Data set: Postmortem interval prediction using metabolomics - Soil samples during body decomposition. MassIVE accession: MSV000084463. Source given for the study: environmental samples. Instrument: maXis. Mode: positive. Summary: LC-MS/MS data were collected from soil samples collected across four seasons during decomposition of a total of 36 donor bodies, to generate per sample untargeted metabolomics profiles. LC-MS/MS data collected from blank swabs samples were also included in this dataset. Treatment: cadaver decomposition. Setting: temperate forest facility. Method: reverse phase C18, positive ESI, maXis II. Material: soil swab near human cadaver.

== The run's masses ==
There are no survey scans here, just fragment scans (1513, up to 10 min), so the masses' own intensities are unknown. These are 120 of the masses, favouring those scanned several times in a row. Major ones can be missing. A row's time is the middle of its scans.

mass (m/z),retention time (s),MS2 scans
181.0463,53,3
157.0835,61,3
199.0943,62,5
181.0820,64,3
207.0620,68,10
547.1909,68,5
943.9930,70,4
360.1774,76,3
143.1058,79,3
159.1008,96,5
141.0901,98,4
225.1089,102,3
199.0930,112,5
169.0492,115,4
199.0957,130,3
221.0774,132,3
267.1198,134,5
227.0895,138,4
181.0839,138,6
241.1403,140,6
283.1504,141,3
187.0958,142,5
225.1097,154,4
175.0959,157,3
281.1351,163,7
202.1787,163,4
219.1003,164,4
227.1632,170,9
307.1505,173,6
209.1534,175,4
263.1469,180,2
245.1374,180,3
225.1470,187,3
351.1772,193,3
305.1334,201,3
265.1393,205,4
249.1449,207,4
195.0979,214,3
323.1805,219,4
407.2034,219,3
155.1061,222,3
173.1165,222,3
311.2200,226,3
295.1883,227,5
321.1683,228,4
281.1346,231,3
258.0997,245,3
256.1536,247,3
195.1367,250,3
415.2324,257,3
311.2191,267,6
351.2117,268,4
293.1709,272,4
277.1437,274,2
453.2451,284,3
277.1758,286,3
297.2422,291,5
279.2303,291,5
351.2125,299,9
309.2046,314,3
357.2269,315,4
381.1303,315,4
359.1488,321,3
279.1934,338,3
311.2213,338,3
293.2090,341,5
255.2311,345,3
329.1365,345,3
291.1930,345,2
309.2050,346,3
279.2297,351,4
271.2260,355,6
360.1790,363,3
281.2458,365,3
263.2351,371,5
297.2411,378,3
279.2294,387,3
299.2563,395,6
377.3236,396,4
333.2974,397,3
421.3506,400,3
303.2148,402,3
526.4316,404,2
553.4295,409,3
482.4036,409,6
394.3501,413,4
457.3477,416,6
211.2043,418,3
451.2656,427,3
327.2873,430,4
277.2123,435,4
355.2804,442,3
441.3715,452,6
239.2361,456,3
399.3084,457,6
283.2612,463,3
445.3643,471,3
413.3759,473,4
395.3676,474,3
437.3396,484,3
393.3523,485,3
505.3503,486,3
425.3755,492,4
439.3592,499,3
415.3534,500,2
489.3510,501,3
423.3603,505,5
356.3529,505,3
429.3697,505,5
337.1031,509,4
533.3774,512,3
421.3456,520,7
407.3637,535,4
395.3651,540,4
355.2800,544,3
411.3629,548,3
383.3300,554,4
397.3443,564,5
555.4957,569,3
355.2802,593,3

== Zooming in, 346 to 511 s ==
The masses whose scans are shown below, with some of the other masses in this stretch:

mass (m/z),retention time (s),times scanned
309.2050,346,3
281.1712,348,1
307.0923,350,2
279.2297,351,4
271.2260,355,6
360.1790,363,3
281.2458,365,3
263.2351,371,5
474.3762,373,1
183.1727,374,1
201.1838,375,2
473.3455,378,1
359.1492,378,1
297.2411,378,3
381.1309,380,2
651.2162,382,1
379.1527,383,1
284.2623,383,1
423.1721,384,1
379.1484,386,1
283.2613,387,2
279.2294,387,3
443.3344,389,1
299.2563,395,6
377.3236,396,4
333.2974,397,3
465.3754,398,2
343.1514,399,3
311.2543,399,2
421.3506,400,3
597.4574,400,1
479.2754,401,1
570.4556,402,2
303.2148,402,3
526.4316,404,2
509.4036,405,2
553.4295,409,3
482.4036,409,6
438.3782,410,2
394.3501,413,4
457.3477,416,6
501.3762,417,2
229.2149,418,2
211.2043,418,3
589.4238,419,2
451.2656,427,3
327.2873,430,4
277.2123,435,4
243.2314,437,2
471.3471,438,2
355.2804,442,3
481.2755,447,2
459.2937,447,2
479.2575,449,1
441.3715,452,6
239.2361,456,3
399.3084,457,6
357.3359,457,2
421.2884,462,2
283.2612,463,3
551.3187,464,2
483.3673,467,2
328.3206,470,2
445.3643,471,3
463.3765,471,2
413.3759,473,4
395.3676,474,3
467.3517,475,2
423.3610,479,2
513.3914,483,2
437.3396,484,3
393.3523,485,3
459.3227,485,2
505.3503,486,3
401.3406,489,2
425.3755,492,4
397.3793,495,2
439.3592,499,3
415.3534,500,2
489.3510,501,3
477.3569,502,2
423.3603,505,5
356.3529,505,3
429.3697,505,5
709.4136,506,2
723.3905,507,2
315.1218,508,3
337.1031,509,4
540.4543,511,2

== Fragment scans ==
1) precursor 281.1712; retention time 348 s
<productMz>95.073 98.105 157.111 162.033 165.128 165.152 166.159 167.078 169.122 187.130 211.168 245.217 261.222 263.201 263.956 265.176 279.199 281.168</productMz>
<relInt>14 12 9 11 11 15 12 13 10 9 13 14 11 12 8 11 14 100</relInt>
No confident match or formula.

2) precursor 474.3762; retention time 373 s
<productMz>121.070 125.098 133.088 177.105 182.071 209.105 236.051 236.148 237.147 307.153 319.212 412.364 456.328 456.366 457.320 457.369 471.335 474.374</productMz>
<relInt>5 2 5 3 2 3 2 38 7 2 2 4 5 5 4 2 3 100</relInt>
Ion formula probably C26H52NO6+. (p = 0.59).
Peak assignments: 474.374: C26H52NO6+ precursor; 456.366: C26H50NO5+ loss of H2O; 319.212: C16H31O6+; 237.147: C14H21O3+; 236.148: C10H22NO5+; 125.098: C8H13O+

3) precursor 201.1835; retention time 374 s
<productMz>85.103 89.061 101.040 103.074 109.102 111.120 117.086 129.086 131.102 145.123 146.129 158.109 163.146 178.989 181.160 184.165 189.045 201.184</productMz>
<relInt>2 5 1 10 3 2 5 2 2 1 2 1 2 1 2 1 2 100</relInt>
Likely formula C12H24O2 ([M+H]+, ion C12H25O2+).

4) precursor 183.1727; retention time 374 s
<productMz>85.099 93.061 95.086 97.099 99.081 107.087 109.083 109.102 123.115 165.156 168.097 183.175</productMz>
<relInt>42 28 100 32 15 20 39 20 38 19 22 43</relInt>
Likely formula C12H22O ([M+H]+, ion C12H23O+).

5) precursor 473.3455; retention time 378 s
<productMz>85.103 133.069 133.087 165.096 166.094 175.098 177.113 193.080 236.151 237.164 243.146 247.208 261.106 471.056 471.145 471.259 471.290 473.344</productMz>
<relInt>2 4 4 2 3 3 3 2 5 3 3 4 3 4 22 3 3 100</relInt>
Ion formula probably C24H50NaO7+. This ion alone may not settle the call.

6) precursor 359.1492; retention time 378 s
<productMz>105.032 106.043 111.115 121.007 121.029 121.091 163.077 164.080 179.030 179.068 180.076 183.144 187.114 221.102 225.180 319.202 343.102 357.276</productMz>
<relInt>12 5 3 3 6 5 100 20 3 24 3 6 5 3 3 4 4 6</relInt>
The ion is C20H23O6+. This scan alone may not settle the call. (p = 0.91).
Peak assignments: 187.114: C13H15O+; 163.077: C10H11O2+; 121.029: C7H5O2+; 105.032: C7H5O+

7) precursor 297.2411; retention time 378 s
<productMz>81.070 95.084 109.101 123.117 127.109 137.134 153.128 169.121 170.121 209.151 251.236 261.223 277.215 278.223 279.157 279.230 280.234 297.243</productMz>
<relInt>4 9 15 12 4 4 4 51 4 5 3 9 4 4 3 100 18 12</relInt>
The ion is C18H33O3+. (p = 1.00).
Peak assignments: 297.243: C18H33O3+ precursor; 279.230: C18H31O2+ loss of H2O; 261.223: C18H29O+ loss of 2 H2O; 209.151: C13H21O2+ loss of C5H12O; 169.121: C10H17O2+; 153.128: C10H17O+; 137.134: C10H17+; 123.117: C9H15+; 109.101: C8H13+; 95.084: C7H11+

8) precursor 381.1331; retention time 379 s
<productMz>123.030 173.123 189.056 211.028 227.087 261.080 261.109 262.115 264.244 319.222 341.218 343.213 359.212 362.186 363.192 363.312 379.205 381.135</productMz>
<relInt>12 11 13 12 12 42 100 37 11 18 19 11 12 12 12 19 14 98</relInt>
Ion formula probably C20H22NaO6+. This scan alone may not settle the call.

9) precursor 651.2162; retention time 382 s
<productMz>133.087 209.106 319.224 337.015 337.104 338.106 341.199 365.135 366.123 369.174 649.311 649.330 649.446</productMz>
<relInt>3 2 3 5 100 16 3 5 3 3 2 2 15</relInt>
Ion formula probably C36H36NaO10+. (p = 0.82)

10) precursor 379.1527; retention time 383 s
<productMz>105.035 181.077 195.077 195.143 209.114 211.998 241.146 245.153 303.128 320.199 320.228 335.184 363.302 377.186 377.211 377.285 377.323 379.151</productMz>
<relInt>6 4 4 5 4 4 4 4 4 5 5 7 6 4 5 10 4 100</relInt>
Ion formula probably C21H24NaO5+. This ion alone may not settle the call.

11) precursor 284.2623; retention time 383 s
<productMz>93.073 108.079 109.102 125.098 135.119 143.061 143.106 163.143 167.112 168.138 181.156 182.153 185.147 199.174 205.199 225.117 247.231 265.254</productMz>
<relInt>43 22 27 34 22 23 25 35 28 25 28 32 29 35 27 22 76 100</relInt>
Low-mass fragments fit 125.098 C8H13O+, 109.102 C8H13+.

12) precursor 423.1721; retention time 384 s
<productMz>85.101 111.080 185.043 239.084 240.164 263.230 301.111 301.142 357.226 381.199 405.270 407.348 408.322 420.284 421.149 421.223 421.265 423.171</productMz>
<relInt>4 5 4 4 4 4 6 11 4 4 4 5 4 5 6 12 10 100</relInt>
Low-mass fragments fit 85.101 C6H13+.

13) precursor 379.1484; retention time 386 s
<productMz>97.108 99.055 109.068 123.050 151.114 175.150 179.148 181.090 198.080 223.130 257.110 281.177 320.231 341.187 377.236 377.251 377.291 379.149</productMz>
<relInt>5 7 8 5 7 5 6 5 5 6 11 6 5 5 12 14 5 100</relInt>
Ion formula probably C21H24NaO5+. This ion alone may not settle the call.

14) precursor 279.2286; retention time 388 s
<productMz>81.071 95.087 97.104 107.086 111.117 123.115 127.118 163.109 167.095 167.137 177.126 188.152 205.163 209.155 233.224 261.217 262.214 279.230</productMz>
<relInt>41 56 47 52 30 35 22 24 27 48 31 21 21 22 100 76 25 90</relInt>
The ion is C18H31O2+. This scan alone may not settle the call.

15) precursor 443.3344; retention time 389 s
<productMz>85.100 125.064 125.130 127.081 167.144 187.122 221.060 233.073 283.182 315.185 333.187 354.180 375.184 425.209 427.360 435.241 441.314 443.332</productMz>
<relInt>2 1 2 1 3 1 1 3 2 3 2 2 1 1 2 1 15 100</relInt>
Ion formula probably C23H48NaO6+. This ion alone may not settle the call.

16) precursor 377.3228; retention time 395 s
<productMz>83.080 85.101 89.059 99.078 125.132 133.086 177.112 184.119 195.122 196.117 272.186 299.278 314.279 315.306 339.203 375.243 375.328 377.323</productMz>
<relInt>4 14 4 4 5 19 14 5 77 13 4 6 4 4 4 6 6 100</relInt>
Ion formula probably C21H45O5+. (p = 0.57).
Peak assignments: 377.323: C21H45O5+ precursor; 195.122: C8H19O5+; 125.132: C9H17+; 85.101: C6H13+

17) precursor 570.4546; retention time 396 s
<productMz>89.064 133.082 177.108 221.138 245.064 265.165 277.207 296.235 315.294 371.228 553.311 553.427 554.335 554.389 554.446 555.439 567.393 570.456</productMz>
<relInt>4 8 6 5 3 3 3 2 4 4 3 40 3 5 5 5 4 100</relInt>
Likely formula C29H60O9 ([M+NH4]+, ion C29H64NO9+). (p = 0.89). Likely class: Organooxygen compounds. This scan alone may not settle the call.
Peak assignments: 570.456: C29H64NO9+ precursor; 553.427: C29H61O9+ loss of NH3; 371.228: C16H35O9+; 296.235: C21H30N+; 265.165: C12H25O6+; 221.138: C10H21O5+
Candidates for C29H60O9 [M+NH4]+, with the chance of each: CCCCCCCCCCCCCOCCOCCOCCOCCOCCOCCOCCOCCO, p=0.27; CC(C)CCCCCCCCCCOCCOCCOCCOCCOCCOCCOCCOCCO, p=0.06; something else, p=0.67

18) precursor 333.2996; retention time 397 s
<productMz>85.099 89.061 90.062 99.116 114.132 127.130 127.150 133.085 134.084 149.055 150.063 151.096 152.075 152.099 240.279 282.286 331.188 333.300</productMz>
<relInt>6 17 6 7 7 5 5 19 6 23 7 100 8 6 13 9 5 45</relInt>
Likely formula C19H40O4 ([M+H]+, ion C19H41O4+). This scan alone may not settle the call. (p = 0.75).
Peak assignments: 333.300: C19H41O4+ precursor; 151.096: C6H15O4+; 127.150: C9H19+; 99.116: C7H15+
Candidates for C19H40O4 [M+H]+, with the chance of each: 2-[2-(2-tridecoxyethoxy)ethoxy]ethanol, CCCCCCCCCCCCCOCCOCCOCCO, p=0.32; something else, p=0.68

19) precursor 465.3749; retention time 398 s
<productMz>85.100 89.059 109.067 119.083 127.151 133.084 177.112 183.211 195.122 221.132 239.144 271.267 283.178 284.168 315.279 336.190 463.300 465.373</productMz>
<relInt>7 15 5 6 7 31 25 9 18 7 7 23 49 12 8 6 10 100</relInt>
Likely formula C25H52O7 ([M+H]+, ion C25H53O7+). This scan alone may not settle the call. (p = 0.75).
Peak assignments: 465.373: C25H53O7+ precursor; 283.178: C12H27O7+; 195.122: C8H19O5+; 183.211: C13H27+; 85.100: C6H13+
Candidates for C25H52O7 [M+H]+, with the chance of each: CCCCCCCCCCCCCOCCOCCOCCOCCOCCOCCO, p=0.26; CC(C)CCCCCCCCCCOCCOCCOCCOCCOCCOCCO, p=0.05; CCCCCCCCC(CCCC)OCCOCCOCCOCCOCCOCCO, p=0.05; CCCCCCC(CCCCC)COCCOCCOCCOCCOCCOCCO, p=0.04; CCCCCCCC(CCCCC)OCCOCCOCCOCCOCCOCCO, p=0.04; something else, p=0.56

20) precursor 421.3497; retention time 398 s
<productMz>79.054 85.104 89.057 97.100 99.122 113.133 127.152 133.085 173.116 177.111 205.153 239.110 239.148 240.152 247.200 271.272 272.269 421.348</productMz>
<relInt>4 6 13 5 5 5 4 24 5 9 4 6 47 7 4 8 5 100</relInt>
Likely formula C23H48O6 ([M+H]+, ion C23H49O6+). This scan alone may not settle the call. (p = 0.79).
Peak assignments: 421.348: C23H49O6+ precursor; 239.148: C10H23O6+; 173.116: C9H17O3+; 113.133: C8H17+; 97.100: C7H13+; 79.054: C6H7+
Candidates for C23H48O6 [M+H]+, with the chance of each: 2-[2-[2-[2-(2-tridecoxyethoxy)ethoxy]ethoxy]ethoxy]ethanol, CCCCCCCCCCCCCOCCOCCOCCOCCOCCO, p=0.31; CCCCCCCOCCOCCOCCOCCOCCOCCCCCC, p=0.06; CCCCCCCCOCCOCCOCCOCCOCCOCCCCC, p=0.05; CCCCCCCC(CCCCC)OCCOCCOCCOCCOCCO, p=0.04; CCCCCCCCC(CCCC)OCCOCCOCCOCCOCCO, p=0.03; something else, p=0.51

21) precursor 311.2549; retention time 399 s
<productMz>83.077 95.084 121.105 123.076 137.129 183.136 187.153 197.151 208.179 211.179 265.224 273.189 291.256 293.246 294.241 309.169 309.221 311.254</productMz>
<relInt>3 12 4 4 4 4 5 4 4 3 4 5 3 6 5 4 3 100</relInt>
The ion is C17H36NaO3+. This ion alone may not settle the call.

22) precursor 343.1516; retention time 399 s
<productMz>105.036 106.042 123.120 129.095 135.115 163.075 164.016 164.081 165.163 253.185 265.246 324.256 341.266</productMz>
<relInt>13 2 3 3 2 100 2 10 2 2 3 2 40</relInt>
[M+H]+ of C20H22O5, probably Di(propylene glycol) dibenzoate, CC(COCC(C)OC(=O)c1ccccc1)OC(=O)c1ccccc1. This scan alone may not settle the call. (p = 0.77).
Peak assignments: 163.075: C10H11O2+ (piece *CC(C)OC(=O)c1ccccc1)
Candidates for C20H22O5 [M+H]+, with the chance of each: Di(propylene glycol) dibenzoate, CC(COCC(C)OC(=O)c1ccccc1)OC(=O)c1ccccc1, p=0.77; 2-(2-benzoyloxypropoxy)propyl benzoate, CC(COC(=O)c1ccccc1)OCC(C)OC(=O)c1ccccc1, p=0.03; something else, p=0.20

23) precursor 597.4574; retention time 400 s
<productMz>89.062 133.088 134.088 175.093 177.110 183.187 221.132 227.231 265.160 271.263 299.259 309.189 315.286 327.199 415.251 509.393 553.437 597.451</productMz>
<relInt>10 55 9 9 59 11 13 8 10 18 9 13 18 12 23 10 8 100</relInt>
Ion formula probably C31H65O10+. This scan alone may not settle the call. (p = 0.72).
Peak assignments: 597.451: C31H65O10+ precursor; 553.437: C29H61O9+ loss of C2H4O; 415.251: C18H39O10+; 327.199: C14H31O8+; 315.286: C19H39O3+; 309.189: C14H29O7+; 299.259: C18H35O3+; 271.263: C17H35O2+; 265.160: C19H21O+; 221.132: C17H17+; 133.088: C6H13O3+
Candidates for C31H64O10 [M+H]+, with the chance of each: CCCCCCCCCCCCCOCCOCCOCCOCCOCCOCCOCCOCCOCCO, p=0.09; CCCCCCCC(CCCCC)OCCOCCOCCOCCOCCOCCOCCOCCOCCO, p=0.06; something else, p=0.85

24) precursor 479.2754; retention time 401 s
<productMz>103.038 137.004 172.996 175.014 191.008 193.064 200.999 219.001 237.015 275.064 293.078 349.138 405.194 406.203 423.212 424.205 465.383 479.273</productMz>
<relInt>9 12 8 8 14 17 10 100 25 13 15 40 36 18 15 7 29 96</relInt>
Precursor loses C4H8 to 423.212. Low-mass fragments fit 103.038 C4H7O3+.

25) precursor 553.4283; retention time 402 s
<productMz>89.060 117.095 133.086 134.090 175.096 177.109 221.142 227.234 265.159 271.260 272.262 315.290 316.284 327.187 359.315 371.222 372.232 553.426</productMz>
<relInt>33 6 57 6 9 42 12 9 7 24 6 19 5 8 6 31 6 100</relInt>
Ion formula probably C29H61O9+. This scan alone may not settle the call. (p = 0.71).
Peak assignments: 553.426: C29H61O9+ precursor; 359.315: C21H43O4+; 315.290: C19H39O3+; 271.260: C17H35O2+; 175.096: C8H15O4+; 133.086: C6H13O3+; 89.060: C4H9O2+

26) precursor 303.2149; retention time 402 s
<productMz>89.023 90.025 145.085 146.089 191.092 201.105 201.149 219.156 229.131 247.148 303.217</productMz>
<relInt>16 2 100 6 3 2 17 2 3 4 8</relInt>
Likely formula C16H30O5 ([M+H]+, ion C16H31O5+). (p = 0.99). Likely class: Fatty Acyls.
Peak assignments: 303.217: C16H31O5+ precursor; 201.149: C11H21O3+; 145.085: C7H13O3+; 89.023: C3H5O3+
Candidates for C16H30O5 [M+H]+, with the chance of each: dibutyl 2-butoxybutanedioate, CCCCOC(=O)CC(OCCCC)C(=O)OCCCC, p=0.50; bis(2-methylpropyl) 2-(2-methylpropoxy)butanedioate, CC(C)COC(=O)CC(OCC(C)C)C(=O)OCC(C)C, p=0.15; something else, p=0.35

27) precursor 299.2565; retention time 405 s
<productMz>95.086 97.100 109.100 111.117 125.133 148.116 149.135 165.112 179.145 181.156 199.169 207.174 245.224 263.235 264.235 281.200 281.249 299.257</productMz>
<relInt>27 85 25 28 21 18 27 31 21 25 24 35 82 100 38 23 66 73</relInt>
The ion is C18H35O3+. (p = 0.96).
Peak assignments: 299.257: C18H35O3+ precursor; 281.249: C18H33O2+ loss of H2O; 263.235: C18H31O+ loss of 2 H2O; 245.224: C18H29+ loss of 3 H2O; 199.169: C12H23O2+; 125.133: C9H17+; 111.117: C8H15+; 109.100: C8H13+; 97.100: C7H13+; 95.086: C7H11+

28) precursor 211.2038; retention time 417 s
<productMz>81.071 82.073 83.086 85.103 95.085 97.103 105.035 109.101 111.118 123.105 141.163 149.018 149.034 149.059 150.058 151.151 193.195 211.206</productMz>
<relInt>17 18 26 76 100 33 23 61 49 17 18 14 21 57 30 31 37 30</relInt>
The ion is C14H27O+. (p = 0.99).
Peak assignments: 211.206: C14H27O+ precursor; 193.195: C14H25+ loss of H2O; 141.163: C10H21+ loss of C4H6O; 111.118: C8H15+; 109.101: C8H13+; 97.103: C7H13+; 95.085: C7H11+; 85.103: C6H13+; 83.086: C6H11+; 81.071: C6H9+

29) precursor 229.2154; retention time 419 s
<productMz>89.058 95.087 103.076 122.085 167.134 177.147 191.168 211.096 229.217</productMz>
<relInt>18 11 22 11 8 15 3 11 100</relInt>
Likely formula C14H28O2 ([M+H]+, ion C14H29O2+). (p = 0.98).
Peak assignments: 229.217: C14H29O2+ precursor; 103.076: C5H11O2+; 95.087: C7H11+
Candidates for C14H28O2 [M+H]+, with the chance of each: Ethyl dodecanoate, CCCCCCCCCCCC(=O)OCC, p=0.46; Dodecyl acetate, CCCCCCCCCCCCOC(C)=O, p=0.07; Myristic acid, CCCCCCCCCCCCCC(=O)O, p=0.06; something else, p=0.41

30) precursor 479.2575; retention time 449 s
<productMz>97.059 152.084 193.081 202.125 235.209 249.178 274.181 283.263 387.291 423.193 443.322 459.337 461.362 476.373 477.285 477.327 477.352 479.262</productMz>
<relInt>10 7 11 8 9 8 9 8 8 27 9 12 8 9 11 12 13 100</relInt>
Precursor loses C4H8 to 423.193.

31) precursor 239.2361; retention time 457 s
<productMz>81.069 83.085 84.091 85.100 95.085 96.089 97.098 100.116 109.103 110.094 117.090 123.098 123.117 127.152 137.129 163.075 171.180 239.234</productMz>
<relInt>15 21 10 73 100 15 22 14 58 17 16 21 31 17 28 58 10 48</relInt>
The ion is C16H31O+. (p = 1.00). Likely class: Fatty Acyls.
Peak assignments: 239.234: C16H31O+ precursor; 123.117: C9H15+; 109.103: C8H13+; 95.085: C7H11+; 85.100: C6H13+; 83.085: C6H11+; 81.069: C6H9+

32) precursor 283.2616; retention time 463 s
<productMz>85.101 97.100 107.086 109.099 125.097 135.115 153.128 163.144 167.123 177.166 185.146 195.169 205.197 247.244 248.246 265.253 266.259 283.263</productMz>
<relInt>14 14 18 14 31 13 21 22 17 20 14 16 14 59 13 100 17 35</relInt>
The ion is C18H35O2+. (p = 0.99). Likely class: Fatty Acyls.
Peak assignments: 283.263: C18H35O2+ precursor; 265.253: C18H33O+ loss of H2O; 247.244: C18H31+ loss of 2 H2O; 205.197: C15H25+; 153.128: C10H17O+; 135.115: C10H15+; 125.097: C8H13O+; 107.086: C8H11+; 97.100: C7H13+; 85.101: C6H13+

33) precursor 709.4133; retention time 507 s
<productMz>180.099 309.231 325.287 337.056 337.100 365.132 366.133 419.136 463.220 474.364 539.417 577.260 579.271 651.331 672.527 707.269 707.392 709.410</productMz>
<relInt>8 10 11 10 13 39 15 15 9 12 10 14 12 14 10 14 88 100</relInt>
No confident match or formula.

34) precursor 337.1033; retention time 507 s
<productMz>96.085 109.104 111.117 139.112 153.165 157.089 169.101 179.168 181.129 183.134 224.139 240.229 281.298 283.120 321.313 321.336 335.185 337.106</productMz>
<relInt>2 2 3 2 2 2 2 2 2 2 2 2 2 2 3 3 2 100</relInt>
Ion formula probably C18H18NaO5+. This ion alone may not settle the call.

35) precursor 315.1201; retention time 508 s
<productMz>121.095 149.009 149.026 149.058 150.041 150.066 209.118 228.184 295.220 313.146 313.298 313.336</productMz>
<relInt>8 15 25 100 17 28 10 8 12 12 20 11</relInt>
[M+H]+ of C18H18O5, probably Diethylene glycol dibenzoate, O=C(OCCOCCOC(=O)c1ccccc1)c1ccccc1. This scan alone may not settle the call. (p = 0.87).
Peak assignments: 149.058: C9H9O2+ (piece *CCOC(=O)c1ccccc1)
Candidates for C18H18O5 [M+H]+, with the chance of each: Diethylene glycol dibenzoate, O=C(OCCOCCOC(=O)c1ccccc1)c1ccccc1, p=0.87; something else, p=0.13

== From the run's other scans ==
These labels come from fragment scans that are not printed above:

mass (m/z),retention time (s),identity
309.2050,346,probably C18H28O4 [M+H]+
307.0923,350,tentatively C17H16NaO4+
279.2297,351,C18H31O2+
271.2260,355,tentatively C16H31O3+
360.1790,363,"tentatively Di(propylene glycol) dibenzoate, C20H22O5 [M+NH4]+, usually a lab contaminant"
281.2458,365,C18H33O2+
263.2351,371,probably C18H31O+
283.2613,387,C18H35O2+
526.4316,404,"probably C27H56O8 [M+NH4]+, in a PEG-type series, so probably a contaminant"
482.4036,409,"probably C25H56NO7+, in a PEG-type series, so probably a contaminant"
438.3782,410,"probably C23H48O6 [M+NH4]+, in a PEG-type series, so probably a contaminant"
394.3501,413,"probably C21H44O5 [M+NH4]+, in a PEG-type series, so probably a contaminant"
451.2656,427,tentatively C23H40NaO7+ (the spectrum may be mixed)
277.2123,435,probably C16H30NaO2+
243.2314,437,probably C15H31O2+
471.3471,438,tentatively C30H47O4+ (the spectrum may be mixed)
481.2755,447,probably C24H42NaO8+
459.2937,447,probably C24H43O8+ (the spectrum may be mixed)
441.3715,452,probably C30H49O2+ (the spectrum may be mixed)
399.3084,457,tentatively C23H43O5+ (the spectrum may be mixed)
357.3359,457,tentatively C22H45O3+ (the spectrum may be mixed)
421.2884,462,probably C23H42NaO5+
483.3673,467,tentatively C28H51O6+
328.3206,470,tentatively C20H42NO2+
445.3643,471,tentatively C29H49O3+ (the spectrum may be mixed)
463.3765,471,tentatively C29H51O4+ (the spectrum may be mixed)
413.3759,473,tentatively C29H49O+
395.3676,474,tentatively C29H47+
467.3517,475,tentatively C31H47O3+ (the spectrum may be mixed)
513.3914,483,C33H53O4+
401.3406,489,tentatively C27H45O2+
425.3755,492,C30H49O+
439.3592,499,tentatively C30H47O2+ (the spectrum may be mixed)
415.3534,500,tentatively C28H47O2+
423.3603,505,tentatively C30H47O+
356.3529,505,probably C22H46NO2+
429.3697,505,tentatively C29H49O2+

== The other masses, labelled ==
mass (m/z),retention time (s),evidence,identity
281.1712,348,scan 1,unlabelled
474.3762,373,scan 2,tentatively C26H52NO6+
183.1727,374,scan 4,probably C12H22O [M+H]+
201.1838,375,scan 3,probably C12H24O2 [M+H]+
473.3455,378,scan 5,tentatively C24H50NaO7+
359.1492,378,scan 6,probably C20H23O6+
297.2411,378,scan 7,C18H33O3+
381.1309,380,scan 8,tentatively C20H22NaO6+
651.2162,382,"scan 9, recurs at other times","tentatively C36H36NaO10+ (perhaps background, or a peak's tail)"
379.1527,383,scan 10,tentatively C21H24NaO5+
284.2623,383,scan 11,unlabelled
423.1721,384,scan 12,unlabelled
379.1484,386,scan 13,tentatively C21H24NaO5+
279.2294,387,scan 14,probably C18H31O2+
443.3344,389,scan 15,tentatively C23H48NaO6+
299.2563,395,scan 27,C18H35O3+
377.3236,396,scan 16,"tentatively C21H45O5+, in a PEG-type series, so probably a contaminant"
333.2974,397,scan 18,"probably C19H40O4 [M+H]+, in a PEG-type series, so probably a contaminant"
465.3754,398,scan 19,"probably C25H52O7 [M+H]+, in a PEG-type series, so probably a contaminant"
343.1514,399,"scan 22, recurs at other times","likely Di(propylene glycol) dibenzoate, C20H22O5 [M+H]+, usually a lab contaminant (perhaps background, or a peak's tail)"
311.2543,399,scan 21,probably C17H36NaO3+
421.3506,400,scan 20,"probably C23H48O6 [M+H]+, in a PEG-type series, so probably a contaminant"
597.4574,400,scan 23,"tentatively C31H65O10+, in a PEG-type series, so probably a contaminant"
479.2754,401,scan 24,unlabelled
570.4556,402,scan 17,"probably C29H60O9 [M+NH4]+, in a PEG-type series, so probably a contaminant"
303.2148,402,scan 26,probably C16H30O5 [M+H]+
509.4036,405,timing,"probably [M+H]+ of the molecule that gives 526.4316 (C27H56O8), in a PEG-type series, so probably a contaminant"
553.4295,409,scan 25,"tentatively C29H61O9+, in a PEG-type series, so probably a contaminant"
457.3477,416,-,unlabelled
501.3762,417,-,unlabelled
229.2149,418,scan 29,probably C14H28O2 [M+H]+
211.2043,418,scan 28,C14H27O+
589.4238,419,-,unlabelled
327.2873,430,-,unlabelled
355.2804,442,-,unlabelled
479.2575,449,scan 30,unlabelled
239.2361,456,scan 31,C16H31O+
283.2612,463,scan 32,C18H35O2+
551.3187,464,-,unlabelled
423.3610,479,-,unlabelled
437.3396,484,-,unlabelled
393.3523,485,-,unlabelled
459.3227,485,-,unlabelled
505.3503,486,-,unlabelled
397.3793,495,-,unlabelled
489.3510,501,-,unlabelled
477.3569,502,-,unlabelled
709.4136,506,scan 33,unlabelled
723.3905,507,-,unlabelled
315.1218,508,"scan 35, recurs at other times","likely Diethylene glycol dibenzoate, C18H18O5 [M+H]+, usually a lab contaminant (perhaps background, or a peak's tail)"
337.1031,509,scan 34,tentatively C18H18NaO5+
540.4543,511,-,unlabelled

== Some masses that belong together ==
- At 404 s, 2 masses probably come from one molecule, C27H56O8, in a PEG-type series, so probably a contaminant: 526.4316 [M+NH4]+ and 509.4036 [M+H]+.